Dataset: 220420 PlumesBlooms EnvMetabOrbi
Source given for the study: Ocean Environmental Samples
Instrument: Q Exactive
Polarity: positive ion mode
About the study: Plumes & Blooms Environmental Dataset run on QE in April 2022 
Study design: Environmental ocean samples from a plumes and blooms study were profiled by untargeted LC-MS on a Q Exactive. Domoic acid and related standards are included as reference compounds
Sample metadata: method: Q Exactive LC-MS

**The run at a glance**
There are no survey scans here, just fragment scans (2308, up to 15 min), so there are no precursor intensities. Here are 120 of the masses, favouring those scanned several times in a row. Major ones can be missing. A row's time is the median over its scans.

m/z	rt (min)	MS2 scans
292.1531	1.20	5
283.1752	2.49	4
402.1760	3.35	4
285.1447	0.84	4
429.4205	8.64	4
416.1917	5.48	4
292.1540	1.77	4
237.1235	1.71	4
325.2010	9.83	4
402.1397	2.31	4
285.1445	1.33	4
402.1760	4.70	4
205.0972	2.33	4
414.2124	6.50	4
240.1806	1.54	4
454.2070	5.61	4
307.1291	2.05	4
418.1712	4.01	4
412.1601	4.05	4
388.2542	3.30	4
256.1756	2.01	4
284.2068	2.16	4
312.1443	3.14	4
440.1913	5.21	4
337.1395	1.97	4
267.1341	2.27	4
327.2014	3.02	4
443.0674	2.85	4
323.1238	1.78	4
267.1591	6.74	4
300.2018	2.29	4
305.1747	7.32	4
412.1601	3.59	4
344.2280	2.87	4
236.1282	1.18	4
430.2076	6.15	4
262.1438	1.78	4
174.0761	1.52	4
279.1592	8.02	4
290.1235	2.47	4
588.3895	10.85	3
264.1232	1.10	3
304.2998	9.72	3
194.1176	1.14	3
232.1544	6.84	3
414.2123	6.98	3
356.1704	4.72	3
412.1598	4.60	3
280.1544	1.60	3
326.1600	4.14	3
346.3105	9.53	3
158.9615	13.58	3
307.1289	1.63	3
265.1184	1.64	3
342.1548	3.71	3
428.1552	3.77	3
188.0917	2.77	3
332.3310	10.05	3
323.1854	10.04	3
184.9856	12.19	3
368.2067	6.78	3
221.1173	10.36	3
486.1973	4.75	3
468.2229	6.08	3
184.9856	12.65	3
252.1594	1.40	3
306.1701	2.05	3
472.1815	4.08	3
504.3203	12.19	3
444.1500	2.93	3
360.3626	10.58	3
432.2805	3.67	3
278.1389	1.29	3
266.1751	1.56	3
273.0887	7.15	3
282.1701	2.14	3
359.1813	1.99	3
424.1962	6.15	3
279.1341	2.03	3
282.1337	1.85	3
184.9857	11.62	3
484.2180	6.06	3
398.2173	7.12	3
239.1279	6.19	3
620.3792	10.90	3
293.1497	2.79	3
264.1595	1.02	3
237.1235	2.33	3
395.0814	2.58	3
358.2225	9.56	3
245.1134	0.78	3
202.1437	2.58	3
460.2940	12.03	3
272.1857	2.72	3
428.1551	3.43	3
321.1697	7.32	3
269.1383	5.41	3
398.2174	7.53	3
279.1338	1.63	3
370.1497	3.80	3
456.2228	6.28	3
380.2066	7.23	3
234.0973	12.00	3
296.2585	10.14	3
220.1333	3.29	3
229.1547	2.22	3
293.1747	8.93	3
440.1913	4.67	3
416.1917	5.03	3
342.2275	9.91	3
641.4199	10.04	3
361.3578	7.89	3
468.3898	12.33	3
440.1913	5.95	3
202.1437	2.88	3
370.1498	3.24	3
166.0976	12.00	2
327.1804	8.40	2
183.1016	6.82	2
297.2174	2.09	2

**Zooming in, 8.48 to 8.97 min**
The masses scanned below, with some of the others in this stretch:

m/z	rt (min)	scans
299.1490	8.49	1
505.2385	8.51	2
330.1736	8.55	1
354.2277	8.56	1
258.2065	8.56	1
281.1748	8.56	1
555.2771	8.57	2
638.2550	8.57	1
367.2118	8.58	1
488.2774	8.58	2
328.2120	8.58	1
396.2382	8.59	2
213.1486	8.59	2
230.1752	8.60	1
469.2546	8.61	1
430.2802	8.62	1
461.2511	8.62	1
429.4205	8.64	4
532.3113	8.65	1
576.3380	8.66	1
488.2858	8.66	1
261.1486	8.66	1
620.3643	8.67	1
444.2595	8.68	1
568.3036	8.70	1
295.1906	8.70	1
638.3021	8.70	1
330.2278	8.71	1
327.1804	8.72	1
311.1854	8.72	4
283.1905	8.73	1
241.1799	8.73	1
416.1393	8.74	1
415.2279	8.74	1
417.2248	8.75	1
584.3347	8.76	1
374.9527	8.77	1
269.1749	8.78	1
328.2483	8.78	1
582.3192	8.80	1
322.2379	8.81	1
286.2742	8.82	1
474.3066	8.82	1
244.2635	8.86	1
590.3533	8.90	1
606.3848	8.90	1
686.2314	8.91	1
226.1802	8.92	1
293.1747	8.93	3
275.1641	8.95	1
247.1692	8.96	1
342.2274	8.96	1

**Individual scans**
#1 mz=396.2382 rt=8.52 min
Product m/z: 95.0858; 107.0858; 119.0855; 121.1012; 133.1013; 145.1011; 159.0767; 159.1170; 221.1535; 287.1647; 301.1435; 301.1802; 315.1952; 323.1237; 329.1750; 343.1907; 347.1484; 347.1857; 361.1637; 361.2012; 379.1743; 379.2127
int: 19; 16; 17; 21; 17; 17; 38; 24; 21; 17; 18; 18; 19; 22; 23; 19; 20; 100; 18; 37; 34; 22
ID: C21H34NO6+; most likely C21H30O6 as [M+NH4]+. No structure assigned. Estimated probability 0.96.
Peak formulas, by exact mass: m/z 379.2127 C21H31O6+ (loss of NH3) | m/z 361.2012 C21H29O5+ (loss of H2O + NH3) | m/z 347.1857 C20H27O5+ | m/z 343.1907 C21H27O4+ (loss of 2 H2O + NH3) | m/z 329.1750 C20H25O4+ | m/z 315.1952 C20H27O3+ | m/z 301.1802 C19H25O3+ | m/z 301.1435 C18H21O4+ | m/z 287.1647 C18H23O3+ | m/z 221.1535 C14H21O2+ | m/z 159.1170 C12H15+ | m/z 145.1011 C11H13+ | m/z 133.1013 C10H13+ | m/z 121.1012 C9H13+ | m/z 119.0855 C9H11+ | m/z 107.0858 C8H11+ | m/z 95.0858 C7H11+

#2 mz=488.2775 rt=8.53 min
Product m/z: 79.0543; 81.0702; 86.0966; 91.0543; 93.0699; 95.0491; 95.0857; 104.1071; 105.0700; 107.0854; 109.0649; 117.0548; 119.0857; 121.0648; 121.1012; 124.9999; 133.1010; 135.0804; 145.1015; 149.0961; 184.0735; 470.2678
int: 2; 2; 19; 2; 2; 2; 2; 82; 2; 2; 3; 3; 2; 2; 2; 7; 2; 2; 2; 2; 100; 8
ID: [M+H]+ of LPC 16:4, C24H42NO7P (rule-based lipid annotation).
Peak formulas, by exact mass: m/z 470.2678 C24H41NO6P+ (loss of H2O) | m/z 184.0735 C5H15NO4P+ | m/z 124.9999 C2H6O4P+ | m/z 104.1071 C5H14NO+ | m/z 86.0966 C5H12N+

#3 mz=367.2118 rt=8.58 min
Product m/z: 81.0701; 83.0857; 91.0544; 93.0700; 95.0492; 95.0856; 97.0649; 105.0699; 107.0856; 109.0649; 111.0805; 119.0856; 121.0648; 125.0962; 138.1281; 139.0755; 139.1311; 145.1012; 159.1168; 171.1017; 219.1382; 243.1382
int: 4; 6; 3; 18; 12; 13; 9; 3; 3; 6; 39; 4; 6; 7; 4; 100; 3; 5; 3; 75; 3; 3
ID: The ion is C20H31O6+. Estimated probability 1.00.
Peak formulas, by exact mass: m/z 171.1017 C9H15O3+ | m/z 145.1012 C11H13+ | m/z 139.0755 C8H11O2+ | m/z 125.0962 C8H13O+ | m/z 121.0648 C8H9O+ | m/z 111.0805 C7H11O+ | m/z 109.0649 C7H9O+ | m/z 97.0649 C6H9O+ | m/z 95.0856 C7H11+ | m/z 95.0492 C6H7O+ | m/z 93.0700 C7H9+ | m/z 83.0857 C6H11+ | m/z 81.0701 C6H9+

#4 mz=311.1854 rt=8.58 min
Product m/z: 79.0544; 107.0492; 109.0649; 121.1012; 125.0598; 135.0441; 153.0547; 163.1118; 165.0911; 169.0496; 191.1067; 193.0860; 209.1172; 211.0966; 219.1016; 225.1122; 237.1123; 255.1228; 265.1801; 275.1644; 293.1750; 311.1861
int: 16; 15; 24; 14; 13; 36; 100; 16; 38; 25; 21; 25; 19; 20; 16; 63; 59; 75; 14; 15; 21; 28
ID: The ion is C17H27O5+. Estimated probability 0.99.
Peak formulas, by exact mass: m/z 311.1861 C17H27O5+ precursor | m/z 293.1750 C17H25O4+ (loss of H2O) | m/z 275.1644 C17H23O3+ (loss of 2 H2O) | m/z 265.1801 C16H25O3+ (loss of CH2O2) | m/z 255.1228 C13H19O5+ (loss of C4H8) | m/z 237.1123 C13H17O4+ (loss of C4H10O) | m/z 225.1122 C12H17O4+ (loss of C5H10O) | m/z 211.0966 C11H15O4+ | m/z 209.1172 C12H17O3+ | m/z 193.0860 C11H13O3+ | m/z 191.1067 C12H15O2+ | m/z 169.0496 C8H9O4+ | m/z 165.0911 C10H13O2+ | m/z 163.1118 C11H15O+ | m/z 153.0547 C8H9O3+ | m/z 135.0441 C8H7O2+ | m/z 125.0598 C7H9O2+ | m/z 121.1012 C9H13+ | m/z 109.0649 C7H9O+ | m/z 107.0492 C7H7O+ | m/z 79.0544 C6H7+

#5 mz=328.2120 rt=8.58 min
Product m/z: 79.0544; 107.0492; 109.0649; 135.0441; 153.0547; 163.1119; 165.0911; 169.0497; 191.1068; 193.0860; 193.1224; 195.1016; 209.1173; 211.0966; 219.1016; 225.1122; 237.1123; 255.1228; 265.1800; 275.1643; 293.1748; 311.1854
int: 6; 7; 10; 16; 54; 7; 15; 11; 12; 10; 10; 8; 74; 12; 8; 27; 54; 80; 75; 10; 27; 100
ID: C17H30NO5+; most likely C17H26O5 as [M+NH4]+. No structure assigned. Estimated probability 0.98.
Peak formulas, by exact mass: m/z 311.1854 C17H27O5+ (loss of NH3) | m/z 293.1748 C17H25O4+ (loss of H2O + NH3) | m/z 275.1643 C17H23O3+ (loss of 2 H2O + NH3) | m/z 265.1800 C16H25O3+ (loss of CH5NO2) | m/z 255.1228 C13H19O5+ (loss of C4H11N) | m/z 225.1122 C12H17O4+ | m/z 211.0966 C11H15O4+ | m/z 209.1173 C12H17O3+ | m/z 195.1016 C11H15O3+ | m/z 193.1224 C12H17O2+ | m/z 169.0497 C8H9O4+ | m/z 165.0911 C10H13O2+ | m/z 163.1119 C11H15O+ | m/z 153.0547 C8H9O3+ | m/z 135.0441 C8H7O2+ | m/z 109.0649 C7H9O+ | m/z 107.0492 C7H7O+ | m/z 79.0544 C6H7+

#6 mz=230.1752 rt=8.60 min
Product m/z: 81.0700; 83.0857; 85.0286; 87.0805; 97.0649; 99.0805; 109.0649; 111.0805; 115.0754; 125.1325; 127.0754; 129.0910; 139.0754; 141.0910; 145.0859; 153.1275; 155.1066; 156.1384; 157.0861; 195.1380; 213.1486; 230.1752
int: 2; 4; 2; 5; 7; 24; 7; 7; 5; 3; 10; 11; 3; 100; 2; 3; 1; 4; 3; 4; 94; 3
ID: The ion is C12H24NO3+. Estimated probability 1.00.
Peak formulas, by exact mass: m/z 230.1752 C12H24NO3+ precursor | m/z 213.1486 C12H21O3+ (loss of NH3) | m/z 195.1380 C12H19O2+ (loss of H2O + NH3) | m/z 156.1384 C9H18NO+ (loss of C3H6O2) | m/z 141.0910 C8H13O2+ (loss of C4H11NO) | m/z 129.0910 C7H13O2+ | m/z 127.0754 C7H11O2+ | m/z 115.0754 C6H11O2+ | m/z 111.0805 C7H11O+ | m/z 109.0649 C7H9O+ | m/z 99.0805 C6H11O+ | m/z 97.0649 C6H9O+ | m/z 87.0805 C5H11O+

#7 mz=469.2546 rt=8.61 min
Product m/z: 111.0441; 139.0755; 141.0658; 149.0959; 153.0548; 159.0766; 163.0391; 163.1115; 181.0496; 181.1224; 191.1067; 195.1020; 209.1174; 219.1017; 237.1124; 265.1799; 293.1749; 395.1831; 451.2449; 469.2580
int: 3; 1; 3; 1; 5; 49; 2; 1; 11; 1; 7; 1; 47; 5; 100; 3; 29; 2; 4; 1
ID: Best ion formula, uncertain: C23H37N2O8+. This ion alone may not settle the call. Estimated probability 0.75.
Peak formulas, by exact mass: m/z 469.2580 C23H37N2O8+ precursor | m/z 451.2449 C23H35N2O7+ (loss of H2O) | m/z 293.1749 C17H25O4+ | m/z 237.1124 C13H17O4+ | m/z 219.1017 C13H15O3+ | m/z 209.1174 C12H17O3+ | m/z 191.1067 C12H15O2+ | m/z 181.0496 C9H9O4+ | m/z 159.0766 C6H11N2O3+ | m/z 153.0548 C8H9O3+

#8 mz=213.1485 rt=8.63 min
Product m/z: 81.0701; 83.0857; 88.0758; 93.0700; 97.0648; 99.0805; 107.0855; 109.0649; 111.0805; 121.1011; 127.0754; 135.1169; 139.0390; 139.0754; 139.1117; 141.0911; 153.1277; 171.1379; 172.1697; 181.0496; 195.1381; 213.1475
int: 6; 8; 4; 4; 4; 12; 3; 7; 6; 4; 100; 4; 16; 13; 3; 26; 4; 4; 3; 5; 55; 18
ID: The ion is C12H21O3+. Estimated probability 1.00.
Peak formulas, by exact mass: m/z 213.1475 C12H21O3+ precursor | m/z 195.1381 C12H19O2+ (loss of H2O) | m/z 141.0911 C8H13O2+ (loss of C4H8O) | m/z 139.0754 C8H11O2+ (loss of C4H10O) | m/z 135.1169 C10H15+ (loss of C2H6O3) | m/z 127.0754 C7H11O2+ (loss of C5H10O) | m/z 121.1011 C9H13+ (loss of C3H8O3) | m/z 111.0805 C7H11O+ | m/z 109.0649 C7H9O+ | m/z 99.0805 C6H11O+ | m/z 93.0700 C7H9+ | m/z 83.0857 C6H11+ | m/z 81.0701 C6H9+

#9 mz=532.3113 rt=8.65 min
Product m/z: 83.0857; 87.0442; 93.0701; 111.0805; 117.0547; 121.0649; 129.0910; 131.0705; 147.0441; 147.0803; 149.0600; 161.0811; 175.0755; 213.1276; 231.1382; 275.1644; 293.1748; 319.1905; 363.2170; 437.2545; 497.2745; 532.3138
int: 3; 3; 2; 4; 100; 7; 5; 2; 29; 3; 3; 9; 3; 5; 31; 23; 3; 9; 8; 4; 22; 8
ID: C26H46NO10+; most likely C26H42O10 as [M+NH4]+. No structure assigned. Estimated probability 0.95.
Peak formulas, by exact mass: m/z 532.3138 C26H46NO10+ precursor | m/z 497.2745 C26H41O9+ (loss of H2O + NH3) | m/z 437.2545 C24H37O7+ | m/z 275.1644 C17H23O3+ | m/z 231.1382 C15H19O2+ | m/z 213.1276 C15H17O+ | m/z 161.0811 C7H13O4+ | m/z 147.0441 C9H7O2+ | m/z 129.0910 C7H13O2+ | m/z 121.0649 C8H9O+ | m/z 117.0547 C5H9O3+

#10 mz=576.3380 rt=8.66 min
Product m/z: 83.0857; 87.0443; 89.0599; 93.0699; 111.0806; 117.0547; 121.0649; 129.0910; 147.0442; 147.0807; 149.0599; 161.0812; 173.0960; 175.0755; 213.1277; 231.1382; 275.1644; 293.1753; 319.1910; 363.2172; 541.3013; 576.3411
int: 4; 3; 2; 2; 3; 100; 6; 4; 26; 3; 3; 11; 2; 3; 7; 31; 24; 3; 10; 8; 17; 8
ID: C28H50NO11+; most likely C28H46O11 as [M+NH4]+. No structure assigned. Estimated probability 0.96.
Peak formulas, by exact mass: m/z 576.3411 C28H50NO11+ precursor | m/z 541.3013 C28H45O10+ (loss of H2O + NH3) | m/z 275.1644 C17H23O3+ | m/z 231.1382 C15H19O2+ | m/z 213.1277 C15H17O+ | m/z 161.0812 C7H13O4+ | m/z 147.0442 C9H7O2+ | m/z 121.0649 C8H9O+ | m/z 117.0547 C5H9O3+

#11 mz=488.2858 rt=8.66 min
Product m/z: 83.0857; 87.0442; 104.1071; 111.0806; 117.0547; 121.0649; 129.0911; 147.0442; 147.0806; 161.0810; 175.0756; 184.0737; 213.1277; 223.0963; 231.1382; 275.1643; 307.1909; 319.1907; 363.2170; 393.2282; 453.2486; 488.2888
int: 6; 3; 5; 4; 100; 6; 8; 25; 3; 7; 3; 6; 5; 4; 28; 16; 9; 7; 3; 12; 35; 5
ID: C24H42NO9+; most likely C24H38O9 as [M+NH4]+. No structure assigned. Estimated probability 0.90.
Peak formulas, by exact mass: m/z 488.2888 C24H42NO9+ precursor | m/z 453.2486 C24H37O8+ (loss of H2O + NH3) | m/z 393.2282 C22H33O6+ | m/z 307.1909 C18H27O4+ | m/z 231.1382 C15H19O2+ | m/z 213.1277 C15H17O+ | m/z 161.0810 C7H13O4+ | m/z 147.0442 C9H7O2+ | m/z 129.0911 C7H13O2+ | m/z 121.0649 C8H9O+ | m/z 117.0547 C5H9O3+ | m/z 111.0806 C7H11O+ | m/z 83.0857 C6H11+

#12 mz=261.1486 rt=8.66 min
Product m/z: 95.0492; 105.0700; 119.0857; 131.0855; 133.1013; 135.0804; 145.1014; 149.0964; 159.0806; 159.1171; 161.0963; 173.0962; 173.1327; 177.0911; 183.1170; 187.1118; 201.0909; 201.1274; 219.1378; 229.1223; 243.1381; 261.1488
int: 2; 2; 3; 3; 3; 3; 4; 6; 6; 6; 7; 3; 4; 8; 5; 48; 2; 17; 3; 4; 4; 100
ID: Level 3: related to the [M+H]+ ion of Leucodin, CC1=C2C(=O)CC(C)=C2C2OC(=O)C(C)C2CC1, with +CH2 (+14.0157 Da). (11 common, 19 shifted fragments) That gives C16H20O3 ([M+H]+). The scaffold is a hypothesis.
Peak formulas, by exact mass: m/z 261.1488 C16H21O3+ precursor | m/z 243.1381 C16H19O2+ (loss of H2O) | m/z 229.1223 C15H17O2+ (loss of CH4O) | m/z 219.1378 C14H19O2+ (loss of C2H2O) | m/z 201.1274 C14H17O+ (loss of C2H4O2) | m/z 187.1118 C13H15O+ (loss of C3H6O2) | m/z 183.1170 C14H15+ (loss of C2H6O3) | m/z 173.1327 C13H17+ (loss of C3H4O3) | m/z 173.0962 C12H13O+ (loss of C4H8O2) | m/z 161.0963 C11H13O+ | m/z 159.1171 C12H15+ | m/z 159.0806 C11H11O+ | m/z 149.0964 C10H13O+ | m/z 145.1014 C11H13+ | m/z 135.0804 C9H11O+ | m/z 133.1013 C10H13+ | m/z 131.0855 C10H11+ | m/z 119.0857 C9H11+ | m/z 105.0700 C8H9+ | m/z 95.0492 C6H7O+

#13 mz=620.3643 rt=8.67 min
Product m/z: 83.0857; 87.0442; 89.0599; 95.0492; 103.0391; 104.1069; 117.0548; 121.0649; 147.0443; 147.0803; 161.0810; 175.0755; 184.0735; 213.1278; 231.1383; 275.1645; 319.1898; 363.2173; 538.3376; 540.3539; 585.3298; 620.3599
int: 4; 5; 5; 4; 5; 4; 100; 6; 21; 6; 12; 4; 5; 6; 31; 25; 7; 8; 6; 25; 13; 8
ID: The ion is C30H54NO12+. Estimated probability 0.99.
Peak formulas, by exact mass: m/z 620.3599 C30H54NO12+ precursor | m/z 540.3539 C29H50NO8+ (loss of CH4O4) | m/z 538.3376 C29H48NO8+ | m/z 319.1898 C19H27O4+ | m/z 275.1645 C17H23O3+ | m/z 231.1383 C15H19O2+ | m/z 213.1278 C15H17O+ | m/z 175.0755 C11H11O2+ | m/z 161.0810 C7H13O4+ | m/z 147.0803 C10H11O+ | m/z 147.0443 C9H7O2+ | m/z 121.0649 C8H9O+ | m/z 117.0548 C5H9O3+ | m/z 103.0391 C4H7O3+ | m/z 89.0599 C4H9O2+ | m/z 87.0442 C4H7O2+ | m/z 83.0857 C6H11+

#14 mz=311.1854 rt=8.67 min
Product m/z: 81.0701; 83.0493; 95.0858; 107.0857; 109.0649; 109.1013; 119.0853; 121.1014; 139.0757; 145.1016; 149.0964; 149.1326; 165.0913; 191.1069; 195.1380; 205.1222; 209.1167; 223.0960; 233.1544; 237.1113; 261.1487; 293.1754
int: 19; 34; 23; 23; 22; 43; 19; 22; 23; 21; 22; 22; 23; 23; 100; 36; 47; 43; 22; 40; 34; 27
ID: C17H27O5+; most likely C17H26O5 as [M+H]+. No structure assigned. Estimated probability 0.74.
Peak formulas, by exact mass: m/z 293.1754 C17H25O4+ (loss of H2O) | m/z 261.1487 C16H21O3+ | m/z 233.1544 C15H21O2+ (loss of C2H6O3) | m/z 223.0960 C12H15O4+ (loss of C5H12O) | m/z 209.1167 C12H17O3+ | m/z 205.1222 C13H17O2+ | m/z 195.1380 C12H19O2+ | m/z 191.1069 C12H15O2+ | m/z 165.0913 C10H13O2+ | m/z 149.1326 C11H17+ | m/z 149.0964 C10H13O+ | m/z 145.1016 C11H13+ | m/z 139.0757 C8H11O2+ | m/z 121.1014 C9H13+ | m/z 119.0853 C9H11+ | m/z 109.1013 C8H13+ | m/z 109.0649 C7H9O+ | m/z 107.0857 C8H11+ | m/z 95.0858 C7H11+ | m/z 83.0493 C5H7O+ | m/z 81.0701 C6H9+

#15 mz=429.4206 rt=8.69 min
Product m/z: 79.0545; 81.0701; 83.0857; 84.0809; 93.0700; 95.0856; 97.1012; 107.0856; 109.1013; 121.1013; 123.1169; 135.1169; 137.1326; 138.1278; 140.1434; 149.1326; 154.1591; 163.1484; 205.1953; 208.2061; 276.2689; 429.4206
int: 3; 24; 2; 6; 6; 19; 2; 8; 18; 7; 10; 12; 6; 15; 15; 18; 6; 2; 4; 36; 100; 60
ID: [M+H]+ of C29H52N2; a weak lead is CC(C)=CCNCCCCN(CC=C(C)C)CC1C(C)=CCC2C(C)(C)CCCC12C or something close to it. Estimated probability 0.51.
Peak formulas, by exact mass: m/z 429.4206 C29H53N2+ precursor | m/z 276.2689 C19H34N+ | m/z 208.2061 C14H26N+ | m/z 154.1591 C10H20N+ | m/z 149.1326 C11H17+ | m/z 140.1434 C9H18N+ | m/z 138.1278 C9H16N+ | m/z 137.1326 C10H17+ | m/z 135.1169 C10H15+ | m/z 123.1169 C9H15+ | m/z 121.1013 C9H13+ | m/z 109.1013 C8H13+ | m/z 107.0856 C8H11+ | m/z 95.0856 C7H11+ | m/z 93.0700 C7H9+ | m/z 84.0809 C5H10N+ | m/z 81.0701 C6H9+
Possible structures for C29H52N2 [M+H]+ (probability): CC(C)=CCNCCCCN(CC=C(C)C)CC1C(C)=CCC2C(C)(C)CCCC12C 0.19 | CC(C)=CCCC(C)=CCCC(C)=CCNCCCCNCC=C(C)CCC=C(C)C (in silico) 0.10 | none of these 0.71

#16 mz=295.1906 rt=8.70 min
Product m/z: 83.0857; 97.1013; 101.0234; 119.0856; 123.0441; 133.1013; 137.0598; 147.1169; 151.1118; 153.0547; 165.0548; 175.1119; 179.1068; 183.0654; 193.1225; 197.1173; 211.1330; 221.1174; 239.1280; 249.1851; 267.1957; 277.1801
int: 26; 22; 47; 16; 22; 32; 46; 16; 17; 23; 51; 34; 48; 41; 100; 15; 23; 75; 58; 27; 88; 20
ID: The ion is C17H27O4+. Estimated probability 0.99.
Peak formulas, by exact mass: m/z 277.1801 C17H25O3+ (loss of H2O) | m/z 267.1957 C16H27O3+ (loss of CO) | m/z 249.1851 C16H25O2+ (loss of CH2O2) | m/z 239.1280 C13H19O4+ (loss of C4H8) | m/z 221.1174 C13H17O3+ (loss of C4H10O) | m/z 211.1330 C12H19O3+ (loss of C5H8O) | m/z 197.1173 C11H17O3+ (loss of C6H10O) | m/z 193.1225 C12H17O2+ | m/z 183.0654 C9H11O4+ | m/z 179.1068 C11H15O2+ | m/z 175.1119 C12H15O+ | m/z 165.0548 C9H9O3+ | m/z 153.0547 C8H9O3+ | m/z 151.1118 C10H15O+ | m/z 147.1169 C11H15+ | m/z 137.0598 C8H9O2+ | m/z 133.1013 C10H13+ | m/z 123.0441 C7H7O2+ | m/z 119.0856 C9H11+ | m/z 101.0234 C4H5O3+ | m/z 97.1013 C7H13+ | m/z 83.0857 C6H11+

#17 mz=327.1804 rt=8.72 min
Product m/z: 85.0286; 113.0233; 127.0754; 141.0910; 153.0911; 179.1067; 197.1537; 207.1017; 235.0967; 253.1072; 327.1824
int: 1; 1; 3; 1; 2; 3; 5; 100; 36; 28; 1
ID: C17H27O6+; most likely C17H26O6 as [M+H]+. No structure assigned. Estimated probability 0.87.
Peak formulas, by exact mass: m/z 327.1824 C17H27O6+ precursor | m/z 253.1072 C13H17O5+ (loss of C4H10O) | m/z 207.1017 C12H15O3+ | m/z 197.1537 C12H21O2+

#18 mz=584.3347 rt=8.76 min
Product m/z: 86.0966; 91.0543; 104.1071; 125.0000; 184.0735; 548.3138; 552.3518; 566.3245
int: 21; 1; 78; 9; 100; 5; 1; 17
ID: Tentatively the lipid LPC 22:6;O (C30H50NO8P, [M+H]+). Estimated probability 0.58.
Peak formulas, by exact mass: m/z 566.3245 C30H49NO7P+ (loss of H2O) | m/z 548.3138 C30H47NO6P+ (loss of 2 H2O) | m/z 184.0735 C5H15NO4P+ | m/z 125.0000 C2H6O4P+ | m/z 104.1071 C5H14NO+ | m/z 86.0966 C5H12N+

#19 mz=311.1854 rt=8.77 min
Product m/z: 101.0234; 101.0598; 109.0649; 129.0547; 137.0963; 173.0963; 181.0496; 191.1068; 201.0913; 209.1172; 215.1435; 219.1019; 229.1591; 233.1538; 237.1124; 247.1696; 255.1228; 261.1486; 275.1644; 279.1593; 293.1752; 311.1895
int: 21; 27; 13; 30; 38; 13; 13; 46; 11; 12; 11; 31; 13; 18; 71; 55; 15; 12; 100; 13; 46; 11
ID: The ion is C17H27O5+. Estimated probability 0.99.
Peak formulas, by exact mass: m/z 293.1752 C17H25O4+ (loss of H2O) | m/z 279.1593 C16H23O4+ (loss of CH4O) | m/z 275.1644 C17H23O3+ (loss of 2 H2O) | m/z 261.1486 C16H21O3+ | m/z 255.1228 C13H19O5+ (loss of C4H8) | m/z 247.1696 C16H23O2+ (loss of CH2O2 + H2O) | m/z 237.1124 C13H17O4+ (loss of C4H10O) | m/z 233.1538 C15H21O2+ (loss of C2H6O3) | m/z 229.1591 C16H21O+ | m/z 215.1435 C15H19O+ | m/z 209.1172 C12H17O3+ | m/z 191.1068 C12H15O2+ | m/z 181.0496 C9H9O4+ | m/z 137.0963 C9H13O+ | m/z 129.0547 C6H9O3+ | m/z 109.0649 C7H9O+ | m/z 101.0598 C5H9O2+ | m/z 101.0234 C4H5O3+

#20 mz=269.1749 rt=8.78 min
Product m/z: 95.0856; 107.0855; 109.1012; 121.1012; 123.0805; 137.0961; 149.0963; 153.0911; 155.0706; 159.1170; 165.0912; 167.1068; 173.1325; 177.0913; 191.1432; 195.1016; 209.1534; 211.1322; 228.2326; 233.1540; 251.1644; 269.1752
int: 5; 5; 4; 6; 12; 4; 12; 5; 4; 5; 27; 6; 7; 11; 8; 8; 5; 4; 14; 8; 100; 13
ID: C15H25O4+; most likely C15H24O4 as [M+H]+. No structure assigned. Estimated probability 0.83.
Peak formulas, by exact mass: m/z 269.1752 C15H25O4+ precursor | m/z 251.1644 C15H23O3+ (loss of H2O) | m/z 233.1540 C15H21O2+ (loss of 2 H2O) | m/z 209.1534 C13H21O2+ (loss of C2H4O2) | m/z 195.1016 C11H15O3+ (loss of C4H10O) | m/z 191.1432 C13H19O+ (loss of C2H6O3) | m/z 173.1325 C13H17+ | m/z 167.1068 C10H15O2+ | m/z 165.0912 C10H13O2+ | m/z 159.1170 C12H15+ | m/z 153.0911 C9H13O2+ | m/z 149.0963 C10H13O+ | m/z 137.0961 C9H13O+ | m/z 123.0805 C8H11O+ | m/z 121.1012 C9H13+ | m/z 109.1012 C8H13+ | m/z 107.0855 C8H11+ | m/z 95.0856 C7H11+

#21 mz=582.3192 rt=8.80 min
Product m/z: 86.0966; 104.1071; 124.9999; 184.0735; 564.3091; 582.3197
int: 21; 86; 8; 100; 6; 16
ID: Best ion formula, uncertain: C30H49NO8P+. Estimated probability 0.76. Class: Glycerophospholipids.
Peak formulas, by exact mass: m/z 582.3197 C30H49NO8P+ precursor | m/z 564.3091 C30H47NO7P+ (loss of H2O) | m/z 184.0735 C5H15NO4P+ | m/z 124.9999 C2H6O4P+ | m/z 104.1071 C5H14NO+ | m/z 86.0966 C5H12N+

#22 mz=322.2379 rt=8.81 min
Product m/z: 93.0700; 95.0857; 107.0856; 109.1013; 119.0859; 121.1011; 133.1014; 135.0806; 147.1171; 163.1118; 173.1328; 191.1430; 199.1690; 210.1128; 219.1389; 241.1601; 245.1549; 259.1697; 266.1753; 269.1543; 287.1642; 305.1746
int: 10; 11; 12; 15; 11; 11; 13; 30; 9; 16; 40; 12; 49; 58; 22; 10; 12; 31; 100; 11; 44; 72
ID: Best ion formula, uncertain: C19H32NO3+. Estimated probability 0.85.
Peak formulas, by exact mass: m/z 266.1753 C15H24NO3+ (loss of C4H8) | m/z 259.1697 C17H23O2+ | m/z 219.1389 C14H19O2+ | m/z 210.1128 C11H16NO3+ | m/z 199.1690 C12H23O2+ | m/z 191.1430 C13H19O+ | m/z 173.1328 C13H17+ | m/z 163.1118 C11H15O+ | m/z 147.1171 C11H15+ | m/z 135.0806 C9H11O+ | m/z 133.1014 C10H13+ | m/z 121.1011 C9H13+ | m/z 119.0859 C9H11+ | m/z 109.1013 C8H13+ | m/z 107.0856 C8H11+ | m/z 95.0857 C7H11+ | m/z 93.0700 C7H9+

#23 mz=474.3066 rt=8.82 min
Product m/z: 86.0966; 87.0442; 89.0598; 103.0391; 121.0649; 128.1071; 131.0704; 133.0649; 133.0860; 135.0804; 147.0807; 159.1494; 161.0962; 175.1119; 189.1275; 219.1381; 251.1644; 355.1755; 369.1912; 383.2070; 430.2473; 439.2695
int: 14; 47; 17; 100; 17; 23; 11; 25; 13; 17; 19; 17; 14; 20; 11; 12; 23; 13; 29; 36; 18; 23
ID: The ion is C24H44NO8+. Estimated probability 0.91.
Peak formulas, by exact mass: m/z 439.2695 C24H39O7+ (loss of H2O + NH3) | m/z 251.1644 C15H23O3+ | m/z 219.1381 C14H19O2+ | m/z 189.1275 C13H17O+ | m/z 175.1119 C12H15O+ | m/z 161.0962 C11H13O+ | m/z 147.0807 C10H11O+ | m/z 135.0804 C9H11O+ | m/z 133.0860 C6H13O3+ | m/z 133.0649 C9H9O+ | m/z 131.0704 C6H11O3+ | m/z 121.0649 C8H9O+ | m/z 103.0391 C4H7O3+ | m/z 89.0598 C4H9O2+ | m/z 87.0442 C4H7O2+

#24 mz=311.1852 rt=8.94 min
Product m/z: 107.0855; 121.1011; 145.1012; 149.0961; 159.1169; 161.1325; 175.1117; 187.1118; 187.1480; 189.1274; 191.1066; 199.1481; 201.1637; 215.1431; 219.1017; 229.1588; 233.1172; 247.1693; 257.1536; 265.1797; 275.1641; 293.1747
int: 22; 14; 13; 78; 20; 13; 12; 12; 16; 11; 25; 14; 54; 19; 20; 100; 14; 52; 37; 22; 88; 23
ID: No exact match. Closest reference: 5,8-Dihydroxy-3,5,8-trimethyl-4a,5,6,7,7a,8,9,9a-octahydroazuleno[6,5-b]furan-2(4H)-one, CC1=C2CC3C(CCC3(C)O)C(C)(O)CC2OC1=O ([M+H]+ 267.1591), shifted by +44.0262 (+C2H4O). 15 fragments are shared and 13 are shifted. Formula C17H26O5, [M+H]+. The link is tentative.
Peak formulas, by exact mass: m/z 293.1747 C17H25O4+ (loss of H2O) | m/z 275.1641 C17H23O3+ (loss of 2 H2O) | m/z 257.1536 C17H21O2+ (loss of 3 H2O) | m/z 247.1693 C16H23O2+ (loss of CH2O2 + H2O) | m/z 233.1172 C14H17O3+ | m/z 229.1588 C16H21O+ | m/z 215.1431 C15H19O+ | m/z 191.1066 C12H15O2+ | m/z 189.1274 C13H17O+ | m/z 187.1480 C14H19+ | m/z 175.1117 C12H15O+ | m/z 161.1325 C12H17+ | m/z 159.1169 C12H15+ | m/z 149.0961 C10H13O+ | m/z 145.1012 C11H13+ | m/z 121.1011 C9H13+ | m/z 107.0855 C8H11+

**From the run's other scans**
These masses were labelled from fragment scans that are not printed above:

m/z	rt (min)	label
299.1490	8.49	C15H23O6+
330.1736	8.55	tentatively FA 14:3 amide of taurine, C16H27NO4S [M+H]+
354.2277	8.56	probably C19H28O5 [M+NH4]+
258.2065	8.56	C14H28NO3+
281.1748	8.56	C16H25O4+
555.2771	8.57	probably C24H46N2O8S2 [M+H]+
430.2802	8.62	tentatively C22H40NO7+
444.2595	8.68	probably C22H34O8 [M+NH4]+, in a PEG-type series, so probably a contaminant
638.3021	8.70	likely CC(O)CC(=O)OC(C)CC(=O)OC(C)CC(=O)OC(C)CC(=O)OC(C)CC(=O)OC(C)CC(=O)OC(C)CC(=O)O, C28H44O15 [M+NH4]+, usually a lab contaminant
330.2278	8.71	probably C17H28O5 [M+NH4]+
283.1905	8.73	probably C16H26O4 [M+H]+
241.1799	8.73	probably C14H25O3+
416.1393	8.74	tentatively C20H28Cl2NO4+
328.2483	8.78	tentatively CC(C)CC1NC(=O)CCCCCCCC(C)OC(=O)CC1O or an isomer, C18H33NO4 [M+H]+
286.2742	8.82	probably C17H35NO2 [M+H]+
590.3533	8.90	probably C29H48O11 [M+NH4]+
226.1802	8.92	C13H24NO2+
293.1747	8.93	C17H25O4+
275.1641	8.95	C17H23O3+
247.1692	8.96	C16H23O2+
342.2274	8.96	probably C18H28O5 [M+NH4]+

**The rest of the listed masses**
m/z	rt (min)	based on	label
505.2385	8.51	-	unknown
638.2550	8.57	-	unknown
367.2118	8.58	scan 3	C20H31O6+
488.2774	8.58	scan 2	LPC 16:4, C24H42NO7P [M+H]+
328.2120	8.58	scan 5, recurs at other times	probably C17H26O5 [M+NH4]+ (perhaps background, or a peak's tail)
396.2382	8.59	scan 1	probably C21H30O6 [M+NH4]+
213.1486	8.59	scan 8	C12H21O3+
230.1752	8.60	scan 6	C12H24NO3+
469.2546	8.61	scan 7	tentatively C23H37N2O8+
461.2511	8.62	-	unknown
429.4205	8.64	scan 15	tentatively CC(C)=CCNCCCCN(CC=C(C)C)CC1C(C)=CCC2C(C)(C)CCCC12C or an isomer, C29H52N2 [M+H]+
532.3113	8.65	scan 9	probably C26H42O10 [M+NH4]+, in a PEG-type series, so probably a contaminant
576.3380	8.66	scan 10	probably C28H46O11 [M+NH4]+, in a PEG-type series, so probably a contaminant
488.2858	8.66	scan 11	probably C24H38O9 [M+NH4]+, in a PEG-type series, so probably a contaminant
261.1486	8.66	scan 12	probably C16H20O3 [M+H]+
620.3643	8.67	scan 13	C30H54NO12+, in a PEG-type series, so probably a contaminant
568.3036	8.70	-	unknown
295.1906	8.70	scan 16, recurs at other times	C17H27O4+ (perhaps background, or a peak's tail)
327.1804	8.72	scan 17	probably C17H26O6 [M+H]+
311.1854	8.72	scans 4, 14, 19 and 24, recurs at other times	probably C17H26O5 [M+H]+ (perhaps background, or a peak's tail)
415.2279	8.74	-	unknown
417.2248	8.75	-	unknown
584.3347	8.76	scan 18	tentatively LPC 22:6;O, C30H50NO8P [M+H]+
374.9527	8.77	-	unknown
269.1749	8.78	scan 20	probably C15H24O4 [M+H]+
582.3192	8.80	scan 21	tentatively C30H49NO8P+
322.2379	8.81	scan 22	tentatively C19H32NO3+
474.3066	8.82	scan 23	C24H44NO8+
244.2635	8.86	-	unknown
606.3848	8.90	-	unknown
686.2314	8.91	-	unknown